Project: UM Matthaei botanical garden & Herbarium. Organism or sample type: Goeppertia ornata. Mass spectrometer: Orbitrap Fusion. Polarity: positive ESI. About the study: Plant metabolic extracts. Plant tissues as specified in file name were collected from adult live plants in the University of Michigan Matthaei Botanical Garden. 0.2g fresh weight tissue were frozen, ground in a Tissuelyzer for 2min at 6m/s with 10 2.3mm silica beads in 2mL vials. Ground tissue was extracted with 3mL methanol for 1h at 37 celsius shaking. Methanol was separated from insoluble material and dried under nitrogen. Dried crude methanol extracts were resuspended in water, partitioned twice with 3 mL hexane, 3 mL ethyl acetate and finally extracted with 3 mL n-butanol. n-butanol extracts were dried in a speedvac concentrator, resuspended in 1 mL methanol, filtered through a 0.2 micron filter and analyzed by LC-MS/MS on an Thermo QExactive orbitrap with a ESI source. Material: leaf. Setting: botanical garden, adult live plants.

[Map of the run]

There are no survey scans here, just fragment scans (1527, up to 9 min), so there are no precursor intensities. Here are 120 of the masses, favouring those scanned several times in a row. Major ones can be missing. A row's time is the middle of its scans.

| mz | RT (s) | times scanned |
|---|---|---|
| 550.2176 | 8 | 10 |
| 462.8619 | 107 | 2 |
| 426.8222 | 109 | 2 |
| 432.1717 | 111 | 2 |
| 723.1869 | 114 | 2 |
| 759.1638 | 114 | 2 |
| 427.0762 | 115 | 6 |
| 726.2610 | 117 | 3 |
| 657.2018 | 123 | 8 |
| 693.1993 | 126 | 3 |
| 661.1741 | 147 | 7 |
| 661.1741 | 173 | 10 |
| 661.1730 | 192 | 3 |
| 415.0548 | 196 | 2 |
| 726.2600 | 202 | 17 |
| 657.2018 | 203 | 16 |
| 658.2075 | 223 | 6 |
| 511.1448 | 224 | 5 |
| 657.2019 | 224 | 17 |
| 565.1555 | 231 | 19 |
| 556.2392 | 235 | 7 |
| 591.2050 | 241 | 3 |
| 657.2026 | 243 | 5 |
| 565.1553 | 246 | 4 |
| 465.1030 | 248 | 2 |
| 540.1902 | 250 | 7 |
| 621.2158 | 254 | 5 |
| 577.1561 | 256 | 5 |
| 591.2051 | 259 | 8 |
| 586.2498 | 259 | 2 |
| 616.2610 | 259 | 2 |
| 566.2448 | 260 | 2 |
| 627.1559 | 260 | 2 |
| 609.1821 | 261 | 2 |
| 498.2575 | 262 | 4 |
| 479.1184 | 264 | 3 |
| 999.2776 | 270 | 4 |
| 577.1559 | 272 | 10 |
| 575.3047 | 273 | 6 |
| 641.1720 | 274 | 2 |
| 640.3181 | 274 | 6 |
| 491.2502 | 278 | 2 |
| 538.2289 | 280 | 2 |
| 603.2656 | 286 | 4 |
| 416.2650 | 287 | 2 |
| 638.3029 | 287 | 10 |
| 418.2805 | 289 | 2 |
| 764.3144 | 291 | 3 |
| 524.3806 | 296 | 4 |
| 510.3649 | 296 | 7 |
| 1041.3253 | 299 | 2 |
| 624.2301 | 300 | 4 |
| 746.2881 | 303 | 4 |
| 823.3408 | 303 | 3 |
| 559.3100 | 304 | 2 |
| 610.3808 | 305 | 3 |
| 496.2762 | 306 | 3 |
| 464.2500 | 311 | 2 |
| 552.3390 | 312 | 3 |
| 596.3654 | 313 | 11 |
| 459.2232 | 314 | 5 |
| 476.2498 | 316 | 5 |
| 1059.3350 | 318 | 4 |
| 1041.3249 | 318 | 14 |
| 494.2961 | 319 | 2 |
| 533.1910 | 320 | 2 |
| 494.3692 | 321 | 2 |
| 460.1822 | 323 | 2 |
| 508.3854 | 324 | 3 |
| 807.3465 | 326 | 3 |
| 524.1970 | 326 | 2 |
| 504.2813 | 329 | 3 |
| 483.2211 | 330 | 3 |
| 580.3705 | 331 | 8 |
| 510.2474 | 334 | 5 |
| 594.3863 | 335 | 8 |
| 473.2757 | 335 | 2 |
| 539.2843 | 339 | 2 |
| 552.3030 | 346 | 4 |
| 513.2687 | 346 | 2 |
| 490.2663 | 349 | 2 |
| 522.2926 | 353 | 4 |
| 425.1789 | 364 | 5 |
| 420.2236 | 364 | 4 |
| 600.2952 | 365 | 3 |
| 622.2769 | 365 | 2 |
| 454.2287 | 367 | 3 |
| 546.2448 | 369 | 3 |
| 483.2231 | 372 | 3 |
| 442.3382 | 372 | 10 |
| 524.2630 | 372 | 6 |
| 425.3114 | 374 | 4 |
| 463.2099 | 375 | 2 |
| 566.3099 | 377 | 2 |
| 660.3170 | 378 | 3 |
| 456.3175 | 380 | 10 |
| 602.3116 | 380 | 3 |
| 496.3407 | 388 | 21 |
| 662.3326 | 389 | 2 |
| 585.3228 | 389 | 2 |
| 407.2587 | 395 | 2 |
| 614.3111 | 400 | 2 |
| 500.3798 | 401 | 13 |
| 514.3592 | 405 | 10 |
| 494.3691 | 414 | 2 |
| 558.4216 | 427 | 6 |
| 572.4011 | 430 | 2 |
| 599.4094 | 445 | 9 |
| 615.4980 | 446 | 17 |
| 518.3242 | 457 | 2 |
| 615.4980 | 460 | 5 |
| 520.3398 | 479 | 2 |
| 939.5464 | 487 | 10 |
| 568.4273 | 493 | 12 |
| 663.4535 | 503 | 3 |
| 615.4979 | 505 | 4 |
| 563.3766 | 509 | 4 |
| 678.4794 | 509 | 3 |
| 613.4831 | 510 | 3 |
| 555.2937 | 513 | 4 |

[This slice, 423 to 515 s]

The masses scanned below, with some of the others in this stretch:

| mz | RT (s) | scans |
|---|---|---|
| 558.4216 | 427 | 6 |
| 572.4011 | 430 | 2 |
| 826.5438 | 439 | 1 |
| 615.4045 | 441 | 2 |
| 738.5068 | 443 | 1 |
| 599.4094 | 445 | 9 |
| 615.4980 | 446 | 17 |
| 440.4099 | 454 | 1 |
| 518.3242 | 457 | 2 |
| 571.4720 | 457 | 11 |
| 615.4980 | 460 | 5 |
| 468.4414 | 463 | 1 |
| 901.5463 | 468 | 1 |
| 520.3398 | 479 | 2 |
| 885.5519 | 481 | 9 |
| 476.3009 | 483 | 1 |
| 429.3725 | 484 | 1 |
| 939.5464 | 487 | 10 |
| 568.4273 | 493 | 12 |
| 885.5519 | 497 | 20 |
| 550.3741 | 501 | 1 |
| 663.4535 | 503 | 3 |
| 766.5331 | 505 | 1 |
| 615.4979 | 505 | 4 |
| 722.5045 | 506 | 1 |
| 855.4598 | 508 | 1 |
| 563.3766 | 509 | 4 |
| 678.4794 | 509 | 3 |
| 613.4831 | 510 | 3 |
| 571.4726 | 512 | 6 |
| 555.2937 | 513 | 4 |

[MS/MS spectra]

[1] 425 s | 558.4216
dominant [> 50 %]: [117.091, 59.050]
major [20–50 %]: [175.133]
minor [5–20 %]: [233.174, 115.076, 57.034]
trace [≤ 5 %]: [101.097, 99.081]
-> PPG (9), CC(O)COC(C)COC(C)COC(C)COC(C)COC(C)COC(C)COC(C)COC(C)CO; C27H56O10, [M+NH4]+. No standard was run. Class: Organooxygen compounds.
Structure candidates for C27H56O10 [M+NH4]+, most likely first: PPG (9), CC(O)COC(C)COC(C)COC(C)COC(C)COC(C)COC(C)COC(C)COC(C)CO (97%); not listed (3%)
Peak formulas, by exact mass: 175.133 C9H19O3+; 117.091 C6H13O2+; 115.076 C6H11O2+; 59.050 C3H7O+; 57.034 C3H5O+

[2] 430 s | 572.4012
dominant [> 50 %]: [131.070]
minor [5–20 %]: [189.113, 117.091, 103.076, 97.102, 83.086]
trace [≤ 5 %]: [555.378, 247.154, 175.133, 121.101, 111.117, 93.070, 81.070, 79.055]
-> C27H58NO11+; most likely C27H54O11 as [M+NH4]+. No structure assigned.
Structure candidates for C27H54O11 [M+NH4]+, most likely first: CC(O)COC(C)COC(C)COC(C)COC(C)COC(C)COC(C)COC(C)COC(C)C(=O)O (in silico) (12%); CC(O)COC(C)COC(C)COC(C)COC(C)COC(C)COC(C)COC(C)COCCC(=O)O (5%); CC(O)COC(C)COC(C)COC(C)C(=O)OC(C)COC(C)COC(C)COC(C)COC(C)CO (5%); not listed (78%)
Peak formulas, by exact mass: 189.113 C9H17O4+; 131.070 C6H11O3+; 117.091 C6H13O2+; 103.076 C5H11O2+; 97.102 C7H13+; 93.070 C7H9+; 83.086 C6H11+

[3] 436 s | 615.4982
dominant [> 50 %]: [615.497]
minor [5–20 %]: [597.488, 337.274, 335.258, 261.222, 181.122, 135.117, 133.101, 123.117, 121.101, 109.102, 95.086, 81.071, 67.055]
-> Composition C39H67O5+; not identified further. Class: Glycerolipids.
Peak formulas, by exact mass: 615.497 precursor; 597.488 C39H65O4+ (H2O lost); 337.274 C21H37O3+; 335.258 C21H35O3+; 261.222 C18H29O+; 181.122 C11H17O2+; 135.117 C10H15+; 133.101 C10H13+; 123.117 C9H15+; 121.101 C9H13+; 109.102 C8H13+; 95.086 C7H11+; 81.071 C6H9+; 67.055 C5H7+

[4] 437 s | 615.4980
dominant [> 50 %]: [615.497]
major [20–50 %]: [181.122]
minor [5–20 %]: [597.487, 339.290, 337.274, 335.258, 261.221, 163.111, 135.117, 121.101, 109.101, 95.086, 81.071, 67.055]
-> Composition C39H67O5+; not identified further. Class: Glycerolipids.
Peak formulas, by exact mass: 615.497 precursor; 597.487 C39H65O4+ (H2O lost); 339.290 C21H39O3+; 337.274 C21H37O3+; 335.258 C21H35O3+; 261.221 C18H29O+; 181.122 C11H17O2+; 163.111 C11H15O+; 135.117 C10H15+; 121.101 C9H13+; 109.101 C8H13+; 95.086 C7H11+; 81.071 C6H9+; 67.055 C5H7+

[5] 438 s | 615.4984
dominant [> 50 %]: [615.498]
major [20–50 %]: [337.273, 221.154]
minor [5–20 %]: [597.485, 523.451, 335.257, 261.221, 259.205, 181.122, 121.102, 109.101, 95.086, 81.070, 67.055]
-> Composition C39H67O5+; not identified further.
Peak formulas, by exact mass: 615.498 precursor; 523.451 C36H59O2+ (C3H8O3 lost); 337.273 C21H37O3+; 335.257 C21H35O3+; 261.221 C18H29O+; 259.205 C18H27O+; 221.154 C14H21O2+; 181.122 C11H17O2+; 121.102 C9H13+; 109.101 C8H13+; 95.086 C7H11+; 81.070 C6H9+; 67.055 C5H7+

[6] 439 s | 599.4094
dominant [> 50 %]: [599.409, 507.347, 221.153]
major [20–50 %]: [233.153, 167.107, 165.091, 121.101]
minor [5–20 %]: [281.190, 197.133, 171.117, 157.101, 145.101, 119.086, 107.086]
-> Composition C40H55O4+; not identified further. Class: Prenol lipids.
Peak formulas, by exact mass: 599.409 precursor; 507.347 C33H47O4+ (C7H8 lost); 281.190 C20H25O+; 233.153 C15H21O2+; 221.153 C14H21O2+; 197.133 C15H17+; 171.117 C13H15+; 167.107 C10H15O2+; 165.091 C10H13O2+; 157.101 C12H13+; 145.101 C11H13+; 121.101 C9H13+; 119.086 C9H11+; 107.086 C8H11+

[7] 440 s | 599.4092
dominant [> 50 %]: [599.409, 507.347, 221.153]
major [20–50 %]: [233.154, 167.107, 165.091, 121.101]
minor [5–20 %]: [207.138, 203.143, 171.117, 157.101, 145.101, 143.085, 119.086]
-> Composition C40H55O4+; not identified further. Class: Prenol lipids.
Peak formulas, by exact mass: 599.409 precursor; 507.347 C33H47O4+ (C7H8 lost); 233.154 C15H21O2+; 221.153 C14H21O2+; 207.138 C13H19O2+; 203.143 C14H19O+; 171.117 C13H15+; 167.107 C10H15O2+; 165.091 C10H13O2+; 157.101 C12H13+; 145.101 C11H13+; 143.085 C11H11+; 121.101 C9H13+; 119.086 C9H11+

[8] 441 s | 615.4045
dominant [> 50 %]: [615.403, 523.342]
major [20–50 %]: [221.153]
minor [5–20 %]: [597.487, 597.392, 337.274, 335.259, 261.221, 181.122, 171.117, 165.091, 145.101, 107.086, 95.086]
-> Ion formula probably C40H55O5+.
Peak formulas, by exact mass: 615.403 precursor; 523.342 C33H47O5+ (C7H8 lost); 337.274 C21H37O3+; 335.259 C21H35O3+; 261.221 C18H29O+; 221.153 C14H21O2+; 181.122 C11H17O2+; 171.117 C13H15+; 165.091 C10H13O2+; 145.101 C11H13+; 107.086 C8H11+; 95.086 C7H11+

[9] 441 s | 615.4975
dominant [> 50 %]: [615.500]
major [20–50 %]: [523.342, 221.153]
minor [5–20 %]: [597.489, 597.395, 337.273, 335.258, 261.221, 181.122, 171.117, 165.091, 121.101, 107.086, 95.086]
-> Ion formula probably C39H67O5+. This scan alone may not settle the call.
Peak formulas, by exact mass: 615.500 precursor; 597.489 C39H65O4+ (H2O lost); 337.273 C21H37O3+; 335.258 C21H35O3+; 261.221 C18H29O+; 221.153 C14H21O2+; 181.122 C11H17O2+; 171.117 C13H15+; 165.091 C10H13O2+; 121.101 C9H13+; 107.086 C8H11+; 95.086 C7H11+

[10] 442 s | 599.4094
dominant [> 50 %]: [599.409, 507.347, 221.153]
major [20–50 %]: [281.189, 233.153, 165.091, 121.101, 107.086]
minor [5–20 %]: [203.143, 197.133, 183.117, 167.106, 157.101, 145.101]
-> Composition C40H55O4+; not identified further. Class: Prenol lipids.
Peak formulas, by exact mass: 599.409 precursor; 507.347 C33H47O4+ (C7H8 lost); 221.153 C14H21O2+; 203.143 C14H19O+; 197.133 C15H17+; 183.117 C14H15+; 165.091 C10H13O2+; 157.101 C12H13+; 145.101 C11H13+; 121.101 C9H13+; 107.086 C8H11+

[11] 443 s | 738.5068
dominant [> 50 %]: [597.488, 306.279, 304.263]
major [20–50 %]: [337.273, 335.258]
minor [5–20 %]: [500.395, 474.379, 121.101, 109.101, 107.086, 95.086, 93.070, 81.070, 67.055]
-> Lipid: PE 36:5 (C41H72NO8P, [M+H]+).
Peak formulas, by exact mass: 337.273 C21H37O3+; 335.258 C21H35O3+; 306.279 C20H36NO+; 304.263 C20H34NO+; 121.101 C9H13+; 109.101 C8H13+; 107.086 C8H11+; 95.086 C7H11+; 93.070 C7H9+; 81.070 C6H9+; 67.055 C5H7+

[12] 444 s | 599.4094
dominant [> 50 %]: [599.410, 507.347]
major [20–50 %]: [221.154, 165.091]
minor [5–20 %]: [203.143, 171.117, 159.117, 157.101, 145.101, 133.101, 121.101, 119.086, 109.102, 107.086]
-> Composition C40H55O4+; not identified further. Class: Prenol lipids.
Peak formulas, by exact mass: 599.410 precursor; 507.347 C33H47O4+ (C7H8 lost); 221.154 C14H21O2+; 203.143 C14H19O+; 171.117 C13H15+; 165.091 C10H13O2+; 159.117 C12H15+; 157.101 C12H13+; 145.101 C11H13+; 133.101 C10H13+; 121.101 C9H13+; 119.086 C9H11+; 109.102 C8H13+; 107.086 C8H11+

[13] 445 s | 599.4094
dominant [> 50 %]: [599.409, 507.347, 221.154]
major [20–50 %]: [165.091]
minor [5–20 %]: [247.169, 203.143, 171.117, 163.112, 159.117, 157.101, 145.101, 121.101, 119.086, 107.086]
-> Composition C40H55O4+; not identified further. Class: Prenol lipids.
Peak formulas, by exact mass: 599.409 precursor; 507.347 C33H47O4+ (C7H8 lost); 247.169 C16H23O2+; 221.154 C14H21O2+; 203.143 C14H19O+; 171.117 C13H15+; 165.091 C10H13O2+; 163.112 C11H15O+; 159.117 C12H15+; 157.101 C12H13+; 145.101 C11H13+; 121.101 C9H13+; 119.086 C9H11+; 107.086 C8H11+

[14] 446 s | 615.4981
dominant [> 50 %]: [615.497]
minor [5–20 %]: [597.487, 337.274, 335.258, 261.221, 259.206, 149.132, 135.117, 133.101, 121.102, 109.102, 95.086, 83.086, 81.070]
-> Composition C39H67O5+; not identified further. Class: Glycerolipids.
Peak formulas, by exact mass: 615.497 precursor; 597.487 C39H65O4+ (H2O lost); 337.274 C21H37O3+; 335.258 C21H35O3+; 261.221 C18H29O+; 259.206 C18H27O+; 149.132 C11H17+; 135.117 C10H15+; 133.101 C10H13+; 121.102 C9H13+; 109.102 C8H13+; 95.086 C7H11+; 83.086 C6H11+; 81.070 C6H9+

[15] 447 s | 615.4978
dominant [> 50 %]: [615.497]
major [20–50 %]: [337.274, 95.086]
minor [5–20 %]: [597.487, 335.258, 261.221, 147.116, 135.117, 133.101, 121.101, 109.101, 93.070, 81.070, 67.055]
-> Composition C39H67O5+; not identified further. Class: Glycerolipids.
Peak formulas, by exact mass: 615.497 precursor; 597.487 C39H65O4+ (H2O lost); 337.274 C21H37O3+; 335.258 C21H35O3+; 261.221 C18H29O+; 147.116 C11H15+; 135.117 C10H15+; 133.101 C10H13+; 121.101 C9H13+; 109.101 C8H13+; 95.086 C7H11+; 93.070 C7H9+; 81.070 C6H9+; 67.055 C5H7+

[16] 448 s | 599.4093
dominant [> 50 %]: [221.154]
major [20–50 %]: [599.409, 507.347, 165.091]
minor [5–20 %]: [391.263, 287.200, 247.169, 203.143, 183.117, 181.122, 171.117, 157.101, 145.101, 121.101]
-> Ion formula probably C40H55O4+.
Peak formulas, by exact mass: 599.409 precursor; 507.347 C33H47O4+ (C7H8 lost); 391.263 C27H35O2+; 287.200 C19H27O2+; 247.169 C16H23O2+; 221.154 C14H21O2+; 203.143 C14H19O+; 183.117 C14H15+; 181.122 C11H17O2+; 171.117 C13H15+; 165.091 C10H13O2+; 157.101 C12H13+; 145.101 C11H13+; 121.101 C9H13+

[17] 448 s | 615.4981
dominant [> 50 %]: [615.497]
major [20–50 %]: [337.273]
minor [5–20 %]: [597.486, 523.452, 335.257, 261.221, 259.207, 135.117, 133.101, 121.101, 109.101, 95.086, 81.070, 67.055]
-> C39H67O5+; most likely C39H66O5 as [M+H]+. No structure assigned. Class: Glycerolipids.
Peak formulas, by exact mass: 615.497 precursor; 523.452 C36H59O2+ (C3H8O3 lost); 337.273 C21H37O3+; 335.257 C21H35O3+; 261.221 C18H29O+; 259.207 C18H27O+; 135.117 C10H15+; 133.101 C10H13+; 121.101 C9H13+; 109.101 C8H13+; 95.086 C7H11+; 81.070 C6H9+; 67.055 C5H7+

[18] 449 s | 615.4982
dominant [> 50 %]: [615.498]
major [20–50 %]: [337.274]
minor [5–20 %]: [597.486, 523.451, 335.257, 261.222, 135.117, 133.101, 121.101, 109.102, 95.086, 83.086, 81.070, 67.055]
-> Composition C39H67O5+; not identified further. Class: Glycerolipids.
Peak formulas, by exact mass: 615.498 precursor; 523.451 C36H59O2+ (C3H8O3 lost); 337.274 C21H37O3+; 335.257 C21H35O3+; 261.222 C18H29O+; 135.117 C10H15+; 133.101 C10H13+; 121.101 C9H13+; 109.102 C8H13+; 95.086 C7H11+; 83.086 C6H11+; 81.070 C6H9+; 67.055 C5H7+

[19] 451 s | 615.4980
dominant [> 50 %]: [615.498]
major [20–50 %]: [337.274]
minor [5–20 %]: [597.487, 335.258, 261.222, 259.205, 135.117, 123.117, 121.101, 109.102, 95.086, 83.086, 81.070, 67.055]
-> Composition C39H67O5+; not identified further. Class: Glycerolipids.
Peak formulas, by exact mass: 615.498 precursor; 597.487 C39H65O4+ (H2O lost); 337.274 C21H37O3+; 335.258 C21H35O3+; 261.222 C18H29O+; 259.205 C18H27O+; 135.117 C10H15+; 123.117 C9H15+; 121.101 C9H13+; 109.102 C8H13+; 95.086 C7H11+; 83.086 C6H11+; 81.070 C6H9+; 67.055 C5H7+

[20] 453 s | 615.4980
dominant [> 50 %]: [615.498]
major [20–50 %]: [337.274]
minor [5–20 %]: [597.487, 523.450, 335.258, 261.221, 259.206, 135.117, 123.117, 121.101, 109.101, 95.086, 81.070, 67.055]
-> Composition C39H67O5+; not identified further. Class: Glycerolipids.
Peak formulas, by exact mass: 615.498 precursor; 597.487 C39H65O4+ (H2O lost); 523.450 C36H59O2+ (C3H8O3 lost); 337.274 C21H37O3+; 335.258 C21H35O3+; 261.221 C18H29O+; 259.206 C18H27O+; 135.117 C10H15+; 123.117 C9H15+; 121.101 C9H13+; 109.101 C8H13+; 95.086 C7H11+; 81.070 C6H9+; 67.055 C5H7+

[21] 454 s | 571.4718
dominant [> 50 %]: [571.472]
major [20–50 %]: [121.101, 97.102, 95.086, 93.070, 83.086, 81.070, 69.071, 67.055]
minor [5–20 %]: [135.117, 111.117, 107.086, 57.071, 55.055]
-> Ion formula probably C37H63O4+.
Peak formulas, by exact mass: 571.472 precursor; 135.117 C10H15+; 121.101 C9H13+; 111.117 C8H15+; 107.086 C8H11+; 97.102 C7H13+; 95.086 C7H11+; 93.070 C7H9+; 83.086 C6H11+; 81.070 C6H9+; 69.071 C5H9+; 67.055 C5H7+; 57.071 C4H9+; 55.055 C4H7+

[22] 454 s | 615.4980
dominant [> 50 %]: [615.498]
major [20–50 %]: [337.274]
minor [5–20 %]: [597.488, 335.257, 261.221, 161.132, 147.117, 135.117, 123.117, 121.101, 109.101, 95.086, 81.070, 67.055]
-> Composition C39H67O5+; not identified further. Class: Glycerolipids.
Peak formulas, by exact mass: 615.498 precursor; 597.488 C39H65O4+ (H2O lost); 337.274 C21H37O3+; 335.257 C21H35O3+; 261.221 C18H29O+; 161.132 C12H17+; 147.117 C11H15+; 135.117 C10H15+; 123.117 C9H15+; 121.101 C9H13+; 109.101 C8H13+; 95.086 C7H11+; 81.070 C6H9+; 67.055 C5H7+

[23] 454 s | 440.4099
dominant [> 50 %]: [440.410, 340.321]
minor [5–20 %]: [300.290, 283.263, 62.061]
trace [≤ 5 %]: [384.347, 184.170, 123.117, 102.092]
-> C27H54NO3+; most likely C27H53NO3 as [M+H]+. No structure assigned. Class: Fatty Acyls.
Structure candidates for C27H53NO3 [M+H]+, most likely first: CCCCCCCCCCCCCCCC(=O)OCCN1C(C)(C)CC(O)CC1(C)C (in silico) (20%); not listed (80%)
Peak formulas, by exact mass: 440.410 precursor; 340.321 C21H42NO2+ (C6H12O lost); 300.290 C18H38NO2+ (C9H16O lost); 283.263 C18H35O2+ (C9H19NO lost); 102.092 C5H12NO+; 62.061 C2H8NO+

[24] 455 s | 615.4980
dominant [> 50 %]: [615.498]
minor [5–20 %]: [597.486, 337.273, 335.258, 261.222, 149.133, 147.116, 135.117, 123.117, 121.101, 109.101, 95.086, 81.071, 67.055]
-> Composition C39H67O5+; not identified further.
Peak formulas, by exact mass: 615.498 precursor; 337.273 C21H37O3+; 335.258 C21H35O3+; 261.222 C18H29O+; 149.133 C11H17+; 147.116 C11H15+; 135.117 C10H15+; 123.117 C9H15+; 121.101 C9H13+; 109.101 C8H13+; 95.086 C7H11+; 81.071 C6H9+; 67.055 C5H7+

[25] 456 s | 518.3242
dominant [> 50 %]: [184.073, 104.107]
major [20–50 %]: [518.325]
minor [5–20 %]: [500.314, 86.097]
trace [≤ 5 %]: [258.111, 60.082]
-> LPC 18:3, C26H48NO7P, [M+H]+; lysophosphatidylcholine by its class-specific fragments.
Peak formulas, by exact mass: 518.325 precursor; 500.314 C26H47NO6P+ (H2O lost); 184.073 C5H15NO4P+; 104.107 C5H14NO+; 86.097 C5H12N+

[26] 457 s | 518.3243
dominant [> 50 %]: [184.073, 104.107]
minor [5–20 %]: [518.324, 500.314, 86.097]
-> [M+H]+ of LPC 18:3, C26H48NO7P (rule-based lipid annotation).
Peak formulas, by exact mass: 518.324 precursor; 500.314 C26H47NO6P+ (H2O lost); 184.073 C5H15NO4P+; 104.107 C5H14NO+; 86.097 C5H12N+

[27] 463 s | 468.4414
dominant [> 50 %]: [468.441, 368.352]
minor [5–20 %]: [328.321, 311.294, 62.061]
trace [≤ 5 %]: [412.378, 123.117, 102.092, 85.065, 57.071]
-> Likely CCCCCCCCCCCCCCCCCC(=O)OCCN1C(C)(C)CC(O)CC1(C)C or a close isomer (C29H57NO3, [M+H]+).
Peak formulas, by exact mass: 468.441 precursor; 368.352 C23H46NO2+ (C6H12O lost); 328.321 C20H42NO2+ (C9H16O lost); 311.294 C20H39O2+ (C9H19NO lost); 123.117 C9H15+; 102.092 C5H12NO+; 62.061 C2H8NO+

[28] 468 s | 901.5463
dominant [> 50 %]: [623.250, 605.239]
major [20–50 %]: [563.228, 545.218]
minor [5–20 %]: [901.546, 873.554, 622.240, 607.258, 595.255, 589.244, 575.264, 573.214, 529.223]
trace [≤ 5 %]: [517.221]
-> Ion formula probably C55H73N4O7+.
Structure candidates for C55H72N4O7 [M+H]+, most likely first: C=CC1=C(C)C2=NC1=CC1=NC(=C(CC)C1=CO)C=c1[nH]c3c(c1C)C(=O)C(O)(C(=O)OC)C=3C1=NC(=C2)C(C)C1CCC(=O)OCC=C(C)CCCC(C)CCCC(C)CCCC(C)C (50%); not listed (50%)
Peak formulas, by exact mass: 901.546 precursor; 873.554 C54H73N4O6+ (CO lost); 623.250 C35H35N4O7+; 605.239 C35H33N4O6+; 595.255 C34H35N4O6+; 589.244 C35H33N4O5+; 573.214 C34H29N4O5+; 563.228 C33H31N4O5+; 545.218 C33H29N4O4+

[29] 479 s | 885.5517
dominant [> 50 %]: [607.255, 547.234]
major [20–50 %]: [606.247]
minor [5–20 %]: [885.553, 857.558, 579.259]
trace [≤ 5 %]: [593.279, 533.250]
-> Tentatively Pheophytin-b, C=Cc1c(C)c2cc3nc(c4c5[nH]c(cc6nc(cc1[nH]2)C(C=O)=C6CC)c(C)c5C(=O)C4C(=O)OC)C(CCC(=O)OCC=C(C)CCCC(C)CCCC(C)CCCC(C)C)C3C or a related isomer (C55H72N4O6, [M+H]+). Class: Tetrapyrroles and derivatives.
Peak formulas, by exact mass: 885.553 precursor; 857.558 C54H73N4O5+ (CO lost); 607.255 C35H35N4O6+; 606.247 C35H34N4O6+•; 579.259 C34H35N4O5+; 547.234 C33H31N4O4+

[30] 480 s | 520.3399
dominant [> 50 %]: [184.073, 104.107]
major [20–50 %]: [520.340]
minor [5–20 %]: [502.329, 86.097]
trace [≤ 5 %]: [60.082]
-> Fragments are those of a lysophosphatidylcholine. Mass fits LPC 18:2, C26H50NO7P, as [M+H]+. The chain is known only by its carbons and double bonds.
Peak formulas, by exact mass: 520.340 precursor; 502.329 C26H49NO6P+ (H2O lost); 184.073 C5H15NO4P+; 104.107 C5H14NO+; 86.097 C5H12N+

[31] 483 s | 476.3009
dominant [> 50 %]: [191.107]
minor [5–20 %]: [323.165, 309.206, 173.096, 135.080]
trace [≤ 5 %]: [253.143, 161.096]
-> Composition C27H42NO6+; not identified further.
Peak formulas, by exact mass: 309.206 C18H29O4+ (C9H13NO2 lost); 191.107 C12H15O2+; 173.096 C12H13O+; 135.080 C9H11O+

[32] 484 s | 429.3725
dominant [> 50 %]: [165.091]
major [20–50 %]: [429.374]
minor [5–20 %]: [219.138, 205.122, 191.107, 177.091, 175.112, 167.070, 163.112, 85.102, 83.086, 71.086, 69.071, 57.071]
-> Composition C29H49O2+; not identified further.
Peak formulas, by exact mass: 429.374 precursor; 219.138 C14H19O2+; 205.122 C13H17O2+; 191.107 C12H15O2+; 177.091 C11H13O2+; 175.112 C12H15O+; 165.091 C10H13O2+; 163.112 C11H15O+; 85.102 C6H13+; 83.086 C6H11+; 71.086 C5H11+; 69.071 C5H9+; 57.071 C4H9+

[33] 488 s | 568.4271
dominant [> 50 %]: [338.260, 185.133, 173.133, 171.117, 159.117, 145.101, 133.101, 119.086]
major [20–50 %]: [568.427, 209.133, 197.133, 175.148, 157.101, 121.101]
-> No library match. No confident formula. Fragments with one fitting formula: 173.133 C13H17+, 171.117 C13H15+, 159.117 C12H15+, 157.101 C12H13+, 145.101 C11H13+, 133.101 C10H13+, 121.101 C9H13+, 119.086 C9H11+.

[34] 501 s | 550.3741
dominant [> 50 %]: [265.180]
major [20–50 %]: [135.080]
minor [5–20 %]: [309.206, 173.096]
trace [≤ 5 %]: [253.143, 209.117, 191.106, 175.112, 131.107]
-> Composition C31H52NO7+; not identified further.
Peak formulas, by exact mass: 309.206 C18H29O4+; 265.180 C16H25O3+; 253.143 C14H21O4+; 173.096 C12H13O+; 135.080 C9H11O+; 131.107 C7H15O2+

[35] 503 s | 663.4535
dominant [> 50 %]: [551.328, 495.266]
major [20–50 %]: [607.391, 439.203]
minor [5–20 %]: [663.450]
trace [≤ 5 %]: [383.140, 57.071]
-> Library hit: Tris(2,4-di-tert-butylphenyl)phosphate; C42H63O4P; [M+H]+; CC(C)(C)c1ccc(OP(=O)(Oc2ccc(C(C)(C)C)cc2C(C)(C)C)Oc2ccc(C(C)(C)C)cc2C(C)(C)C)c(C(C)(C)C)c1. Compound class: Organic acids and derivatives > Organic phosphoric acids and derivatives.
Peak formulas, by exact mass: 663.450 precursor; 607.391 C38H56O4P+ (C4H8 lost); 551.328 C34H48O4P+ (C8H16 lost); 495.266 C30H40O4P+ (C12H24 lost); 439.203 C26H32O4P+

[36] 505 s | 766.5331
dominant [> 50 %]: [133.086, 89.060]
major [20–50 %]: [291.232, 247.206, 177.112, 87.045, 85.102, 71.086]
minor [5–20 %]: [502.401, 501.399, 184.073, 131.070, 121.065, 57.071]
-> Tentatively CCCCCCCCCc1ccc(OCCOCCOCCOCCOCCOCCOCCOCCOCCOCCOCCOCCO)cc1 or a related isomer (C39H72O13, [M+NH4]+).
Structure candidates for C39H72O13 [M+NH4]+, most likely first: CCCCCCCCCc1ccc(OCCOCCOCCOCCOCCOCCOCCOCCOCCOCCOCCOCCO)cc1 (33%); CCCCCCC(C)(C)c1ccc(OCCOCCOCCOCCOCCOCCOCCOCCOCCOCCOCCOCCO)cc1 (4%); not listed (63%)
Peak formulas, by exact mass: 291.232 C19H31O2+; 247.206 C17H27O+; 177.112 C8H17O4+; 133.086 C6H13O3+; 131.070 C6H11O3+; 121.065 C8H9O+; 89.060 C4H9O2+; 87.045 C4H7O2+; 85.102 C6H13+; 71.086 C5H11+; 57.071 C4H9+

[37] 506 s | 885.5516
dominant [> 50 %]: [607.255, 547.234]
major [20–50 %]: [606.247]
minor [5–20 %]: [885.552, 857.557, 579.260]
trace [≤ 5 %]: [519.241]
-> Tentatively Pheophytin-b, C=Cc1c(C)c2cc3nc(c4c5[nH]c(cc6nc(cc1[nH]2)C(C=O)=C6CC)c(C)c5C(=O)C4C(=O)OC)C(CCC(=O)OCC=C(C)CCCC(C)CCCC(C)CCCC(C)C)C3C or a related isomer (C55H72N4O6, [M+H]+).
Peak formulas, by exact mass: 885.552 precursor; 857.557 C54H73N4O5+ (CO lost); 607.255 C35H35N4O6+; 606.247 C35H34N4O6+•; 579.260 C34H35N4O5+; 547.234 C33H31N4O4+

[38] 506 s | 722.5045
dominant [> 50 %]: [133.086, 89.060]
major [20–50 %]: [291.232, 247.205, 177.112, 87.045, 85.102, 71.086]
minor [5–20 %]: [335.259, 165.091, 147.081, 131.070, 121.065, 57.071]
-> Tentatively CCCCCCCCCc1ccc(OCCOCCOCCOCCOCCOCCOCCOCCOCCOCCOCCO)cc1 or a related isomer (C37H68O12, [M+NH4]+). Class: Phenol ethers.
Structure candidates for C37H68O12 [M+NH4]+, most likely first: CCCCCCCCCc1ccc(OCCOCCOCCOCCOCCOCCOCCOCCOCCOCCOCCO)cc1 (37%); CCCCCCC(C)(C)c1ccc(OCCOCCOCCOCCOCCOCCOCCOCCOCCOCCOCCO)cc1 (11%); CCC(C)CCC(CC)c1ccc(OCCOCCOCCOCCOCCOCCOCCOCCOCCOCCOCCO)cc1 (6%); not listed (46%)
Peak formulas, by exact mass: 335.259 C21H35O3+; 291.232 C19H31O2+; 247.205 C17H27O+; 177.112 C8H17O4+; 165.091 C10H13O2+; 147.081 C10H11O+; 133.086 C6H13O3+; 131.070 C6H11O3+; 121.065 C8H9O+; 89.060 C4H9O2+; 87.045 C4H7O2+; 85.102 C6H13+; 71.086 C5H11+; 57.071 C4H9+

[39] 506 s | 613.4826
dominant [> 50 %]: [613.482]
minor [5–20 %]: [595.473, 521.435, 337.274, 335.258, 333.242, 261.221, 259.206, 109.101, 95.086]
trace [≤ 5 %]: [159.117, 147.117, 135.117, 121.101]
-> C39H65O5+; most likely C39H64O5 as [M+H]+. No structure assigned. Class: Glycerolipids.
Peak formulas, by exact mass: 613.482 precursor; 595.473 C39H63O4+ (H2O lost); 521.435 C36H57O2+ (C3H8O3 lost); 337.274 C21H37O3+; 335.258 C21H35O3+; 333.242 C21H33O3+; 261.221 C18H29O+; 259.206 C18H27O+; 159.117 C12H15+; 147.117 C11H15+; 135.117 C10H15+; 121.101 C9H13+; 109.101 C8H13+; 95.086 C7H11+

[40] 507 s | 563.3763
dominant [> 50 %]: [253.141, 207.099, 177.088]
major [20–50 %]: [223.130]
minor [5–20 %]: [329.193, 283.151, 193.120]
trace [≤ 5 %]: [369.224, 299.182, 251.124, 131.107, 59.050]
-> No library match. No confident formula.

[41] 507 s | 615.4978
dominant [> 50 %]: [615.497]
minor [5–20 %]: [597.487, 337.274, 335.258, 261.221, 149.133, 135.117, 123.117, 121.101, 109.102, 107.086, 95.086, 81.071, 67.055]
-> Composition C39H67O5+; not identified further. Class: Glycerolipids.
Peak formulas, by exact mass: 615.497 precursor; 597.487 C39H65O4+ (H2O lost); 337.274 C21H37O3+; 335.258 C21H35O3+; 261.221 C18H29O+; 149.133 C11H17+; 135.117 C10H15+; 123.117 C9H15+; 121.101 C9H13+; 109.102 C8H13+; 107.086 C8H11+; 95.086 C7H11+; 81.071 C6H9+; 67.055 C5H7+

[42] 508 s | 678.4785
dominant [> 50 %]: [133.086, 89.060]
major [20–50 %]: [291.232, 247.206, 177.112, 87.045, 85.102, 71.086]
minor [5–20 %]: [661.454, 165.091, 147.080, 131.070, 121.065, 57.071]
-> Tentatively CCCCCCCCCc1ccc(OCCOCCOCCOCCOCCOCCOCCOCCOCCOCCO)cc1 or a related isomer (C35H64O11, [M+NH4]+).
Structure candidates for C35H64O11 [M+NH4]+, most likely first: CCCCCCCCCc1ccc(OCCOCCOCCOCCOCCOCCOCCOCCOCCOCCO)cc1 (18%); CCCCCCC(C)(C)c1ccc(OCCOCCOCCOCCOCCOCCOCCOCCOCCOCCO)cc1 (14%); CC(C)CC(C)CC(C)c1ccc(OCCOCCOCCOCCOCCOCCOCCOCCOCCOCCO)cc1 (6%); not listed (62%)
Peak formulas, by exact mass: 661.454 C35H65O11+ (NH3 lost); 291.232 C19H31O2+; 247.206 C17H27O+; 177.112 C8H17O4+; 165.091 C10H13O2+; 147.080 C10H11O+; 133.086 C6H13O3+; 131.070 C6H11O3+; 121.065 C8H9O+; 89.060 C4H9O2+; 87.045 C4H7O2+; 85.102 C6H13+; 71.086 C5H11+; 57.071 C4H9+

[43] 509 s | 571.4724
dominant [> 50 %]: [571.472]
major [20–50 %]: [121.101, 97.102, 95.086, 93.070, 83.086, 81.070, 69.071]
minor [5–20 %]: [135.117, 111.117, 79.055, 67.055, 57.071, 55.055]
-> Ion formula probably C37H63O4+.
Peak formulas, by exact mass: 571.472 precursor; 135.117 C10H15+; 121.101 C9H13+; 111.117 C8H15+; 97.102 C7H13+; 95.086 C7H11+; 93.070 C7H9+; 83.086 C6H11+; 81.070 C6H9+; 79.055 C6H7+; 69.071 C5H9+; 67.055 C5H7+; 57.071 C4H9+; 55.055 C4H7+

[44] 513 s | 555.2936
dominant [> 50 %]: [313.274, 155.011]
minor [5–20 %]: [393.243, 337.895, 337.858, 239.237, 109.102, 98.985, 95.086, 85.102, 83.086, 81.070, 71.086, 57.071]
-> Probably LPI 16:0, C25H49O12P, as [M+H-H2O]+.
Peak formulas, by exact mass: 313.274 C19H37O3+; 239.237 C16H31O+; 155.011 C3H8O5P+; 109.102 C8H13+; 98.985 H4O4P+; 95.086 C7H11+; 85.102 C6H13+; 83.086 C6H11+; 81.070 C6H9+; 71.086 C5H11+; 57.071 C4H9+

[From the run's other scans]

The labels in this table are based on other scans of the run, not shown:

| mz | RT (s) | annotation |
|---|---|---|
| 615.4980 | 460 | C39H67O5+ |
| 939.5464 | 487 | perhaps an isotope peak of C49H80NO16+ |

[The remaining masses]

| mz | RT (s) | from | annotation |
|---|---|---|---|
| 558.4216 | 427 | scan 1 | PPG (9), C27H56O10 [M+NH4]+, usually a lab contaminant |
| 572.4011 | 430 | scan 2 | probably C27H54O11 [M+NH4]+ |
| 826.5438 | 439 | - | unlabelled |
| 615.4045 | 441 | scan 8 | tentatively C40H55O5+ |
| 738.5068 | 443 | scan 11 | PE 36:5, C41H72NO8P [M+H]+ |
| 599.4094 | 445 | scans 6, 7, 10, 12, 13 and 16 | C40H55O4+ |
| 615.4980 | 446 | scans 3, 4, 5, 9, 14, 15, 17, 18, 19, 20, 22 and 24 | probably C39H66O5 [M+H]+ |
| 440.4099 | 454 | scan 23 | probably C27H53NO3 [M+H]+ |
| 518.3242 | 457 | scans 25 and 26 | LPC 18:3, C26H48NO7P [M+H]+ |
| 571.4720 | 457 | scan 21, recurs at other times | tentatively C37H63O4+ (perhaps background, or a peak's tail) |
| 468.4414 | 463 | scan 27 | likely CCCCCCCCCCCCCCCCCC(=O)OCCN1C(C)(C)CC(O)CC1(C)C or an isomer, C29H57NO3 [M+H]+, usually a lab contaminant |
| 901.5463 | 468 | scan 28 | tentatively C55H73N4O7+ |
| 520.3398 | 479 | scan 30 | LPC 18:2, C26H50NO7P [M+H]+ |
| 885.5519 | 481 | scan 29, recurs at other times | tentatively Pheophytin-b or an isomer, C55H72N4O6 [M+H]+ (perhaps background, or a peak's tail) |
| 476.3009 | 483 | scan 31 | C27H42NO6+ |
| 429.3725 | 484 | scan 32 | C29H49O2+ |
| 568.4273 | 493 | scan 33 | unlabelled |
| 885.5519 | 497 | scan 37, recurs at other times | tentatively Pheophytin-b or an isomer, C55H72N4O6 [M+H]+ (perhaps background, or a peak's tail) |
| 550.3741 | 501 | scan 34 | C31H52NO7+ |
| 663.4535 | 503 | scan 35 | putatively Tris(2,4-di-tert-butylphenyl)phosphate, C42H63O4P [M+H]+, usually a lab contaminant |
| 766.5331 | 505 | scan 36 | tentatively CCCCCCCCCc1ccc(OCCOCCOCCOCCOCCOCCOCCOCCOCCOCCOCCOCCO)cc1 or an isomer, C39H72O13 [M+NH4]+, usually a lab contaminant |
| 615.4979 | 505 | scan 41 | C39H67O5+ |
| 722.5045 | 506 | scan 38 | tentatively CCCCCCCCCc1ccc(OCCOCCOCCOCCOCCOCCOCCOCCOCCOCCOCCO)cc1 or an isomer, C37H68O12 [M+NH4]+, usually a lab contaminant |
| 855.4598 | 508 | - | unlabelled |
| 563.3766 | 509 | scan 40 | unlabelled |
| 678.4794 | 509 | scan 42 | tentatively CCCCCCCCCc1ccc(OCCOCCOCCOCCOCCOCCOCCOCCOCCOCCO)cc1 or an isomer, C35H64O11 [M+NH4]+, usually a lab contaminant |
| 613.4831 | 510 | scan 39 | probably C39H64O5 [M+H]+ |
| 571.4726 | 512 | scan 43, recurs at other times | tentatively C37H63O4+ (perhaps background, or a peak's tail) |
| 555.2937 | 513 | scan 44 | likely LPI 16:0, C25H49O12P [M+H-H2O]+ |